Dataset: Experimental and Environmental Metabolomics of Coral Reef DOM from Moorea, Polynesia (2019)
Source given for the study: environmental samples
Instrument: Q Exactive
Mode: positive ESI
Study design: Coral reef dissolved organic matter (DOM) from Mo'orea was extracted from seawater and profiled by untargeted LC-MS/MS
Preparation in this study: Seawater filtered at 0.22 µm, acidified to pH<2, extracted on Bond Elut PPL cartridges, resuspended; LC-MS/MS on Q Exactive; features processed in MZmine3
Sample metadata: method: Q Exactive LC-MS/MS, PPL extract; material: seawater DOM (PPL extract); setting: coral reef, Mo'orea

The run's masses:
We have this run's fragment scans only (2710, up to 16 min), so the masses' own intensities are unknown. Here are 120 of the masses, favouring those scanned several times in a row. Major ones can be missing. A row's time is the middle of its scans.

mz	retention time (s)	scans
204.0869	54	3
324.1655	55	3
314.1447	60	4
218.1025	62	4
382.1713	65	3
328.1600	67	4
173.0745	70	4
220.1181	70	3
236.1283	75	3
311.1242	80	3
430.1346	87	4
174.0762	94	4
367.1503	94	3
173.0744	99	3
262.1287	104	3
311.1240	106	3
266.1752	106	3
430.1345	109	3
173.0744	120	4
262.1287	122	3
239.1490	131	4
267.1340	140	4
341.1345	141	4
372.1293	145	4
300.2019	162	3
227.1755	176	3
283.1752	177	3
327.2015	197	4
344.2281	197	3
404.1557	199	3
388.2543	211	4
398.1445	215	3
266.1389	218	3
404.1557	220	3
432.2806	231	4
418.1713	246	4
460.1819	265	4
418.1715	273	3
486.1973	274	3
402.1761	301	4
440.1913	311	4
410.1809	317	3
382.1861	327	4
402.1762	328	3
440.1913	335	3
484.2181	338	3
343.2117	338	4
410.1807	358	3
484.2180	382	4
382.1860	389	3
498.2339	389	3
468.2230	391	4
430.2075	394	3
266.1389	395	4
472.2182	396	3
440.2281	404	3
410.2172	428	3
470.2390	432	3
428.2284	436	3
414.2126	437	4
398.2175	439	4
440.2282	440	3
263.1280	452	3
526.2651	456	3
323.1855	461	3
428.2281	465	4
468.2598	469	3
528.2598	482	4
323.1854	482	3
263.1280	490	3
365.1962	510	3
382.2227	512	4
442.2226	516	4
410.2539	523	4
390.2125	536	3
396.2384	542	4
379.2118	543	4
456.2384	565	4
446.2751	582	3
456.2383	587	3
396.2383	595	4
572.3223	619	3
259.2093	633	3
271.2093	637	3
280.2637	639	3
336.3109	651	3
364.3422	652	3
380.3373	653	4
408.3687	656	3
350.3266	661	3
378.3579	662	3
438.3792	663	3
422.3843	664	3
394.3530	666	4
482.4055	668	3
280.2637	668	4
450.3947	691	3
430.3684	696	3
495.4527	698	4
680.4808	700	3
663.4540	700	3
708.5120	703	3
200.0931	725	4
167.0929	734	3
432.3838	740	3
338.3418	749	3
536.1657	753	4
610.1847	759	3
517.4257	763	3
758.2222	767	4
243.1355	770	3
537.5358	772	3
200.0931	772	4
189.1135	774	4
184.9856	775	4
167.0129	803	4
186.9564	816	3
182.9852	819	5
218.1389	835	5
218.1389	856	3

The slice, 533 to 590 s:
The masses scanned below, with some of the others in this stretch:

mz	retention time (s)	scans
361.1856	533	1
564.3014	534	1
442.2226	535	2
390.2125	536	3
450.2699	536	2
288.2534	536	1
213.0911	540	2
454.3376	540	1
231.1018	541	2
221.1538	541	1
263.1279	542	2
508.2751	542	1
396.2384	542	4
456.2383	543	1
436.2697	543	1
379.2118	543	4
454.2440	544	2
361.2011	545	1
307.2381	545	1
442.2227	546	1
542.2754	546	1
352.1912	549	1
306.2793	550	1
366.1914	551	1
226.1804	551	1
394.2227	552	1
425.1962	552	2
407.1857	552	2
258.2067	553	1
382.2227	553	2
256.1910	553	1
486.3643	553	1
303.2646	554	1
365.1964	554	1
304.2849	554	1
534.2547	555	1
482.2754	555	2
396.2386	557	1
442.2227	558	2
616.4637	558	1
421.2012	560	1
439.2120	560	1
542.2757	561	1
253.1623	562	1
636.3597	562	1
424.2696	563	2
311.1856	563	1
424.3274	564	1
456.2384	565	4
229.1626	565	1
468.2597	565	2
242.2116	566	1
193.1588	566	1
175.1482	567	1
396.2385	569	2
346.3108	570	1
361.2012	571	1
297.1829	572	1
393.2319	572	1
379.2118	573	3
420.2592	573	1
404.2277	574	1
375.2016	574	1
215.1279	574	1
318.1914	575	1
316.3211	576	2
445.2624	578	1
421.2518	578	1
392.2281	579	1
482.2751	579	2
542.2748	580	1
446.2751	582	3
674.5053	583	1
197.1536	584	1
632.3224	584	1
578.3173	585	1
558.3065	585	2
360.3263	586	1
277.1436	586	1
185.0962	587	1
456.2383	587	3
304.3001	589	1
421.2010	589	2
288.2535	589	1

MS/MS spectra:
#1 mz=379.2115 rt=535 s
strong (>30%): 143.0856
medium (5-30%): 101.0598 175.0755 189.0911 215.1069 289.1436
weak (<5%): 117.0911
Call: Peaks explained: 289.1436 C17H21O4+, 215.1069 C14H15O2+, 189.0911 C12H13O2+, 175.0755 C11H11O2+, 143.0856 C11H11+, 101.0598 C5H9O2+. C21H31O6+; most likely C21H30O6 as [M+H]+. No structure assigned. Estimated probability 0.87.

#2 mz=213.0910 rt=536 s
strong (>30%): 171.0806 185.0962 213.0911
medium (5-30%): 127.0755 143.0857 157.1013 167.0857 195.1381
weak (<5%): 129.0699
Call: Fragment formulas: 185.0962 C13H13O+, 171.0806 C12H11O+, 157.1013 C12H13+, 143.0857 C11H11+. The ion is C14H13O2+. Estimated probability 1.00.

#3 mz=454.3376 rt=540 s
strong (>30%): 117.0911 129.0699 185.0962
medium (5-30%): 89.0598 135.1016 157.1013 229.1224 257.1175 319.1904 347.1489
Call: Assigned product ions: 129.0699 C10H9+, 117.0911 C6H13O2+. Ion formula probably C22H48NO8+. Estimated probability 0.53.

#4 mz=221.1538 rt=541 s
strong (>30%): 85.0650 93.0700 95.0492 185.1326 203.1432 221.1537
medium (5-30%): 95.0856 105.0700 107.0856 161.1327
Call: Peaks explained: 203.1432 C14H19O+, 185.1326 C14H17+, 95.0492 C6H7O+, 93.0700 C7H9+. The ion is C14H21O2+. Estimated probability 0.99.

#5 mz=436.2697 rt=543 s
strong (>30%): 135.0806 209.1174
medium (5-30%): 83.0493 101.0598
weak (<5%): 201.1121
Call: Fragments: 209.1174 C12H17O3+, 201.1121 C10H17O4+, 135.0806 C9H11O+, 101.0598 C5H9O2+, 83.0493 C5H7O+. C24H38NO6+; most likely C24H34O6 as [M+NH4]+. No structure assigned. Estimated probability 0.99. Likely class: Benzene and substituted derivatives.
Chance of each structure for C24H34O6 [M+NH4]+:
  CC(C)OCC(O)COc1ccc(C(C)(C)c2ccc(OCC(O)CO)cc2)cc1: 47%
  none of these: 53%

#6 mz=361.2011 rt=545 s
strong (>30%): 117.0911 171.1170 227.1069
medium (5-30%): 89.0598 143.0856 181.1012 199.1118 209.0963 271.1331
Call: Assigned ions: 227.1069 C15H15O2+, 171.1170 C13H15+, 117.0911 C6H13O2+. The ion is C21H29O5+. Estimated probability 1.00.

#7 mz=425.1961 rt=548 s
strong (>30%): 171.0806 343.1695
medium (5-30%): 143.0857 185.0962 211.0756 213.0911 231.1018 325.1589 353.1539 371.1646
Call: Assigned ions: 343.1695 C24H23O2+, 171.0806 C12H11O+, 143.0857 C11H11+. The ion is C25H29O6+. Estimated probability 0.99.

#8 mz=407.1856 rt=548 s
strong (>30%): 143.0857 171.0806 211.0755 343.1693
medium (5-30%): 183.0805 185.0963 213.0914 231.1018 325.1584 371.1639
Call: Assigned product ions: 343.1693 C24H23O2+, 211.0755 C14H11O2+, 171.0806 C12H11O+, 143.0857 C11H11+. The ion is C25H27O5+. Estimated probability 1.00.

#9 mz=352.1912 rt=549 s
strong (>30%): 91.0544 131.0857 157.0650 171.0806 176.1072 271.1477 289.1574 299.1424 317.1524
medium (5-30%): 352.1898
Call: Peaks explained: 299.1424 C22H19O+, 176.1072 C11H14NO+, 171.0806 C12H11O+, 131.0857 C10H11+. The ion is C22H26NO3+. Estimated probability 0.98.

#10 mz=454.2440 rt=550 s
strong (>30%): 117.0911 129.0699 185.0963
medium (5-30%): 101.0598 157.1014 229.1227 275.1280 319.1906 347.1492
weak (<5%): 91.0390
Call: Assigned ions: 185.0963 C13H13O+, 157.1014 C12H13+, 129.0699 C10H9+, 117.0911 C6H13O2+. C23H36NO8+; most likely C23H32O8 as [M+NH4]+. No structure assigned. Estimated probability 0.94.

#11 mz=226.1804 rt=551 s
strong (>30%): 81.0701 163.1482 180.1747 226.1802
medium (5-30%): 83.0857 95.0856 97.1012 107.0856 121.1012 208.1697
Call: Assigned product ions: 180.1747 C12H22N+, 163.1482 C12H19+, 107.0856 C8H11+, 95.0856 C7H11+, 83.0857 C6H11+, 81.0701 C6H9+. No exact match. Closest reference: Brassylic acid, O=C(O)CCCCCCCCCCCC(=O)O ([M+H-H2O]+ 227.1642), shifted by -0.9840 (+HN -O). Ion formula C13H24NO2+. Most simply O replaced by NH (such as acid to amide), position undetermined. The formula is firmer than the structure.

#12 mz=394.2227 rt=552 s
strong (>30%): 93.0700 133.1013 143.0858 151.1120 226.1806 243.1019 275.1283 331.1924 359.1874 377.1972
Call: Fragments: 226.1806 C13H24NO2+, 143.0858 C11H11+, 133.1013 C10H13+. The ion is C21H32NO6+. Estimated probability 1.00.

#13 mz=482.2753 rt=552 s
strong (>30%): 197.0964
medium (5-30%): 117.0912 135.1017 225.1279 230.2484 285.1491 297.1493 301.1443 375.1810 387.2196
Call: Fragments: 225.1279 C16H17O+, 197.0964 C14H13O+, 117.0912 C6H13O2+. C25H40NO8+; most likely C25H36O8 as [M+NH4]+. No structure assigned. Estimated probability 0.97.

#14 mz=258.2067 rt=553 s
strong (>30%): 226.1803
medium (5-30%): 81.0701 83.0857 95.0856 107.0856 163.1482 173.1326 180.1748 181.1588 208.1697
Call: Fragments: 226.1803 C13H24NO2+, 180.1748 C12H22N+, 163.1482 C12H19+. The ion is C14H28NO3+. Estimated probability 1.00. Likely class: Fatty Acyls.

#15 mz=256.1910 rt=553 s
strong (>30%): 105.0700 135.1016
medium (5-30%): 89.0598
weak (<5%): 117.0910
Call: Assigned ions: 135.1016 C6H15O3+, 117.0910 C6H13O2+, 105.0700 C8H9+. C14H26NO3+; most likely C14H22O3 as [M+NH4]+. No structure assigned. Estimated probability 0.93. Likely class: Benzene and substituted derivatives.
Chance of each structure for C14H22O3 [M+NH4]+:
  CCOCCOCCOC(C)c1ccccc1 (in silico): 15%
  none of these: 85%

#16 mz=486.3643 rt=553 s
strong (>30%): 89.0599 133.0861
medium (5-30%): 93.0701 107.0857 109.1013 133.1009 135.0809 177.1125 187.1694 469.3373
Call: Fragment formulas: 133.0861 C6H13O3+, 89.0599 C4H9O2+. C23H52NO9+; most likely C23H48O9 as [M+NH4]+. No structure assigned. Estimated probability 0.97.
Chance of each structure for C23H48O9 [M+NH4]+:
  CCCCCCCOCCOCCOCCOCCOCCOCCOCCOCCO: 26%
  CCC(C)CCCOCCOCCOCCOCCOCCOCCOCCOCCO: 4%
  none of these: 70%

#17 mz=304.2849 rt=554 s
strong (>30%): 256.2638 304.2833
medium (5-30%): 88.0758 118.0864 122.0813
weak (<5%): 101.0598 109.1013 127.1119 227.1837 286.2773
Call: Assigned ions: 256.2638 C16H34NO+, 127.1119 C8H15O+, 122.0813 C4H12NO3+, 118.0864 C5H12NO2+, 109.1013 C8H13+, 88.0758 C4H10NO+. The ion is C17H38NO3+. Estimated probability 1.00.

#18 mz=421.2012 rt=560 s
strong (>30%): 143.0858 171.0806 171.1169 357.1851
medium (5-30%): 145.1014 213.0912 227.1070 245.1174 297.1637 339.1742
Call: Fragments: 357.1851 C25H25O2+, 171.1169 C13H15+, 171.0806 C12H11O+, 143.0858 C11H11+. The ion is C26H29O5+. Estimated probability 1.00.

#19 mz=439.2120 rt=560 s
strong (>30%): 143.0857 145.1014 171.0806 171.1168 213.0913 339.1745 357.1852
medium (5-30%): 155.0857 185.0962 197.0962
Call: Fragments: 357.1852 C25H25O2+, 339.1745 C25H23O+, 213.0913 C14H13O2+, 171.1168 C13H15+, 171.0806 C12H11O+, 143.0857 C11H11+. The ion is C26H31O6+. Estimated probability 0.99.

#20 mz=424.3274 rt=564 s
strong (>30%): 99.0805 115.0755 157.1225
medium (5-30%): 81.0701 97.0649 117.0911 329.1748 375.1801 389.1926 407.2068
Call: Assigned product ions: 157.1225 C9H17O2+, 115.0755 C6H11O2+, 99.0805 C6H11O+, 81.0701 C6H9+. C21H46NO7+; most likely C21H42O7 as [M+NH4]+. No structure assigned. Estimated probability 0.94. Likely class: Organooxygen compounds.
Chance of each structure for C21H42O7 [M+NH4]+:
  C=CCOCC(C)OCC(C)OCC(C)OCC(C)OCC(C)OCC(C)O: 41%
  none of these: 59%

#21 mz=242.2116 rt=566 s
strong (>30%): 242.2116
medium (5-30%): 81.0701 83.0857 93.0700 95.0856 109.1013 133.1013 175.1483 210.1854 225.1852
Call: Assigned ions: 210.1854 C13H24NO+, 109.1013 C8H13+, 95.0856 C7H11+. The ion is C14H28NO2+. Estimated probability 1.00.

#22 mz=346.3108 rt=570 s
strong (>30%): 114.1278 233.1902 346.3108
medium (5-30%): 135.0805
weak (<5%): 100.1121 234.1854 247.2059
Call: Assigned product ions: 233.1902 C16H25O+, 114.1278 C7H16N+. C23H40NO+; most likely C23H39NO as [M+H]+. No structure assigned. Estimated probability 0.74.

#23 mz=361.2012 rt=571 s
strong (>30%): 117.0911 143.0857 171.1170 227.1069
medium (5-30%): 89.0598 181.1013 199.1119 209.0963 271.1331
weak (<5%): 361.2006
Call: Peaks explained: 271.1331 C17H19O3+, 227.1069 C15H15O2+, 199.1119 C14H15O+, 171.1170 C13H15+, 143.0857 C11H11+, 117.0911 C6H13O2+. The ion is C21H29O5+. Estimated probability 1.00.

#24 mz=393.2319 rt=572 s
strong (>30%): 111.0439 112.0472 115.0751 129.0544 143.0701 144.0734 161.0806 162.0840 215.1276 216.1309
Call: By mass alone: 143.0701 C7H11O3+, 129.0544 C6H9O3+, 115.0751 C6H11O2+, 111.0439 C6H7O2+. No formula scored well. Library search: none.

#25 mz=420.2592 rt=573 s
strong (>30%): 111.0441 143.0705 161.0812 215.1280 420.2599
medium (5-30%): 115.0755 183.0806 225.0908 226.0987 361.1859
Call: Assigned product ions: 215.1280 C11H19O4+, 143.0705 C7H11O3+. C20H38NO8+; most likely C20H34O8 as [M+NH4]+. No structure assigned. Estimated probability 0.90.

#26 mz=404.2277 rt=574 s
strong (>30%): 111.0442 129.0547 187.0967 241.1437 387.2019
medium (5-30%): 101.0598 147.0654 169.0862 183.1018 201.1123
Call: Assigned product ions: 387.2019 C19H31O8+, 187.0967 C9H15O4+. C19H34NO8+; most likely C19H30O8 as [M+NH4]+. No structure assigned. Estimated probability 1.00.

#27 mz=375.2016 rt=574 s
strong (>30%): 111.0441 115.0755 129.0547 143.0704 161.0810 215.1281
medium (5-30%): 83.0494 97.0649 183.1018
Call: Assigned ions: 215.1281 C11H19O4+, 143.0704 C7H11O3+, 115.0755 C6H11O2+, 111.0441 C6H7O2+. The ion is C18H31O8+. Estimated probability 1.00.

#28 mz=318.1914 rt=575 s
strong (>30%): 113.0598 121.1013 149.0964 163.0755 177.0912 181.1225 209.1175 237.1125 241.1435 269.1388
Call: C15H28NO6+; most likely C15H24O6 as [M+NH4]+. No structure assigned. Estimated probability 0.99.

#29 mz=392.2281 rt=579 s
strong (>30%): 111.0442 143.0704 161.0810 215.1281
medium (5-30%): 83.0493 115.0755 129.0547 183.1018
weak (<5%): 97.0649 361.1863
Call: Fragments: 215.1281 C11H19O4+, 111.0442 C6H7O2+. C18H34NO8+; most likely C18H30O8 as [M+NH4]+. No structure assigned. Estimated probability 1.00.
Chance of each structure for C18H30O8 [M+NH4]+:
  COC(=O)CCCCC(=O)OCCCCOC(=O)CCCCC(=O)OC: 27%
  none of these: 73%

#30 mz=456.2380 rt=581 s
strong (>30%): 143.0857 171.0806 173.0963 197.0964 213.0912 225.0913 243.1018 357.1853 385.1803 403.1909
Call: C26H34NO6+; most likely C26H30O6 as [M+NH4]+. No structure assigned. Estimated probability 0.94.

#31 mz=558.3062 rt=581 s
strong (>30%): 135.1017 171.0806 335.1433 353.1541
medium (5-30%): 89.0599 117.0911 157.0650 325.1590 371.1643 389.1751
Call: By mass alone: 135.1017 C6H15O3+, 117.0911 C6H13O2+, 89.0599 C4H9O2+. Often a marker: 89.0599 (polyethylene glycol unit); isomers are possible. No formula scored well. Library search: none.

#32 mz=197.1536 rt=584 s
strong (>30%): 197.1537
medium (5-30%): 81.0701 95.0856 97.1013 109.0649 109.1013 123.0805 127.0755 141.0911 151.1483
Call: Assigned product ions: 151.1483 C11H19+, 127.0755 C7H11O2+, 123.0805 C8H11O+, 109.1013 C8H13+, 95.0856 C7H11+, 81.0701 C6H9+. The ion is C12H21O2+. Estimated probability 1.00.

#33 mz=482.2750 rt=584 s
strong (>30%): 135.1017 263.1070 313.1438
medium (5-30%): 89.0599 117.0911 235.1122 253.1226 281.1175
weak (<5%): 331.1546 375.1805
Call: Peaks explained: 263.1070 C18H15O2+, 235.1122 C17H15O+, 135.1017 C6H15O3+, 89.0599 C4H9O2+. C25H40NO8+; most likely C25H36O8 as [M+NH4]+. No structure assigned. Estimated probability 0.93.

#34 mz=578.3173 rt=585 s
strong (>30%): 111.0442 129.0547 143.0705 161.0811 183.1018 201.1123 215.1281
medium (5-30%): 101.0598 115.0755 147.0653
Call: Fragment formulas: 215.1281 C11H19O4+, 201.1123 C10H17O4+, 161.0811 C7H13O4+, 111.0442 C6H7O2+. C27H48NO12+; most likely C27H44O12 as [M+NH4]+. No structure assigned. Estimated probability 0.97. Likely class: Carboxylic acids and derivatives.
Chance of each structure for C27H44O12 [M+NH4]+:
  COC(=O)CCCCC(=O)OCCCCOC(=O)CCCCC(=O)OCCCCOC(=O)CCCCC(=O)O (in silico): 15%
  none of these: 85%

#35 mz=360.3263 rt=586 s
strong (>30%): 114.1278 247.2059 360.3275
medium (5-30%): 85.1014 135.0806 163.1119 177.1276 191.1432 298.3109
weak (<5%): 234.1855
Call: Assigned product ions: 247.2059 C17H27O+, 114.1278 C7H16N+. C24H42NO+; most likely C24H41NO as [M+H]+. No structure assigned. Estimated probability 0.73.

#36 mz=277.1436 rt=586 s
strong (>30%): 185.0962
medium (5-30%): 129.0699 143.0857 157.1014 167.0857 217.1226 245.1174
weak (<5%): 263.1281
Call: Fragment formulas: 245.1174 C15H17O3+, 185.0962 C13H13O+, 129.0699 C10H9+. C16H21O4+; most likely C16H20O4 as [M+H]+. No structure assigned. Estimated probability 0.86.

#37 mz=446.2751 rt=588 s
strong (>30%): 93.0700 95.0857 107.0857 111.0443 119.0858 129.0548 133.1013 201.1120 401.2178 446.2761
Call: Peaks explained: 401.2178 C20H33O8+, 201.1120 C10H17O4+, 129.0548 C6H9O3+. The ion is C22H40NO8+. Estimated probability 0.91.

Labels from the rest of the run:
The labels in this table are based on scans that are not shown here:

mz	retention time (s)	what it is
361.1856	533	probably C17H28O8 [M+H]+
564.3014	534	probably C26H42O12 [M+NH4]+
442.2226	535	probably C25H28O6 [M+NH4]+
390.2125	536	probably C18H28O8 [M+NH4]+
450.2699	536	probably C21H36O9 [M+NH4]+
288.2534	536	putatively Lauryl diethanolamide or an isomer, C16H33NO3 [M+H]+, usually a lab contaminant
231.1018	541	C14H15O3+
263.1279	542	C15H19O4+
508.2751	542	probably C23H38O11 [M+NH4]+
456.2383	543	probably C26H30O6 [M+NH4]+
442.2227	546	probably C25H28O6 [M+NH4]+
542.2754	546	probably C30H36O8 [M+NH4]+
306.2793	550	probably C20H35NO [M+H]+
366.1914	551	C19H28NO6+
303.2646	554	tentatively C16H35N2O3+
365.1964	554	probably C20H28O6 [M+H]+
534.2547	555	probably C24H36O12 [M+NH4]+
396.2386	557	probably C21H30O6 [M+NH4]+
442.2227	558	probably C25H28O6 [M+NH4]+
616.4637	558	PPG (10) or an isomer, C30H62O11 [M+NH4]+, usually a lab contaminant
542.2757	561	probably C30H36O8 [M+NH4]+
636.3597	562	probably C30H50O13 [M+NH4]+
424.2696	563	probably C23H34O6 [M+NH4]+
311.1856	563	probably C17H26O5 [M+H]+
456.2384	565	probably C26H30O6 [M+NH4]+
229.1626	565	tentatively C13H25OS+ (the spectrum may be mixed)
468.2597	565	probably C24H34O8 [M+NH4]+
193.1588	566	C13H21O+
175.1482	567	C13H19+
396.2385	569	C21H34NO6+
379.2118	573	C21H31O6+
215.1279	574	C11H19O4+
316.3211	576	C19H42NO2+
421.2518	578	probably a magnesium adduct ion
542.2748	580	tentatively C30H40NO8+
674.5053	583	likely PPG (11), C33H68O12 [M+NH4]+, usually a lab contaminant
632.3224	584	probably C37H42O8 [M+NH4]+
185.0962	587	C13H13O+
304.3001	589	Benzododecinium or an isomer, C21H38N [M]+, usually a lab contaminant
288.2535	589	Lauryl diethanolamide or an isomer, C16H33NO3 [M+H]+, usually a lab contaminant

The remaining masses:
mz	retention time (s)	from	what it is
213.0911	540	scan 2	C14H13O2+
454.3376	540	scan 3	tentatively C22H48NO8+
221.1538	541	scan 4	C14H21O2+
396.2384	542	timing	probably [M+NH4]+ of the molecule that gives 379.2118 (C21H30O6)
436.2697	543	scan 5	probably C24H34O6 [M+NH4]+
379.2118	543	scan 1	probably C21H30O6 [M+H]+
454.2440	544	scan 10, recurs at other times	probably C23H32O8 [M+NH4]+ (perhaps background, or a peak's tail)
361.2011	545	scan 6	C21H29O5+
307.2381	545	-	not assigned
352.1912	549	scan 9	C22H26NO3+
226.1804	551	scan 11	C13H24NO2+
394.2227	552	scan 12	C21H32NO6+
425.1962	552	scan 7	C25H29O6+
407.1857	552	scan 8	C25H27O5+
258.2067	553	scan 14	C14H28NO3+
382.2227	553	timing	probably [M+NH4]+ of the molecule that gives 365.1964 (C20H28O6)
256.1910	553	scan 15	probably C14H22O3 [M+NH4]+
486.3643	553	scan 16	probably C23H48O9 [M+NH4]+
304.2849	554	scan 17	C17H38NO3+
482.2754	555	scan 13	probably C25H36O8 [M+NH4]+
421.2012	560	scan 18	C26H29O5+
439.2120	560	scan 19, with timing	probably [M+H]+ of the molecule that gives 456.2384 (C26H30O6)
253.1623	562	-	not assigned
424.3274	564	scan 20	probably C21H42O7 [M+NH4]+
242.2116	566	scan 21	C14H28NO2+
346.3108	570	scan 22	probably C23H39NO [M+H]+
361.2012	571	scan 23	C21H29O5+
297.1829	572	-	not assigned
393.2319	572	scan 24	not assigned
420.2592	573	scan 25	probably C20H34O8 [M+NH4]+
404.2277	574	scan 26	probably C19H30O8 [M+NH4]+
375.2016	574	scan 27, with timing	probably [M+H]+ of the molecule that gives 392.2281 (C18H30O8)
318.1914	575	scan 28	probably C15H24O6 [M+NH4]+
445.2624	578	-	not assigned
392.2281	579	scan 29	probably C18H30O8 [M+NH4]+
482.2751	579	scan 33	probably C25H36O8 [M+NH4]+
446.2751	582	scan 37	C22H40NO8+
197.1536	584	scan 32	C12H21O2+
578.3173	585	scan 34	probably C27H44O12 [M+NH4]+
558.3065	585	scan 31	not assigned
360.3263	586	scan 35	probably C24H41NO [M+H]+
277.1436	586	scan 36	probably C16H20O4 [M+H]+
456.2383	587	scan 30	probably C26H30O6 [M+NH4]+
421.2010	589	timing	probably [M+H-H2O]+ of the molecule that gives 456.2383 (C26H30O6)

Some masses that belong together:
- At 543 s, 2 masses probably come from one molecule, C21H30O6: 379.2118 [M+H]+ and 396.2384 [M+NH4]+.
- At 554 s, 2 masses probably come from one molecule, C20H28O6: 365.1964 [M+H]+ and 382.2227 [M+NH4]+.
- At 565 s, 2 masses probably come from one molecule, C26H30O6: 456.2384 [M+NH4]+ and 439.2120 [M+H]+.
- At 579 s, 2 masses probably come from one molecule, C18H30O8: 392.2281 [M+NH4]+ and 375.2016 [M+H]+.
- At 587 s, 2 masses probably come from one molecule, C26H30O6: 456.2383 [M+NH4]+ and 421.2010 [M+H-H2O]+.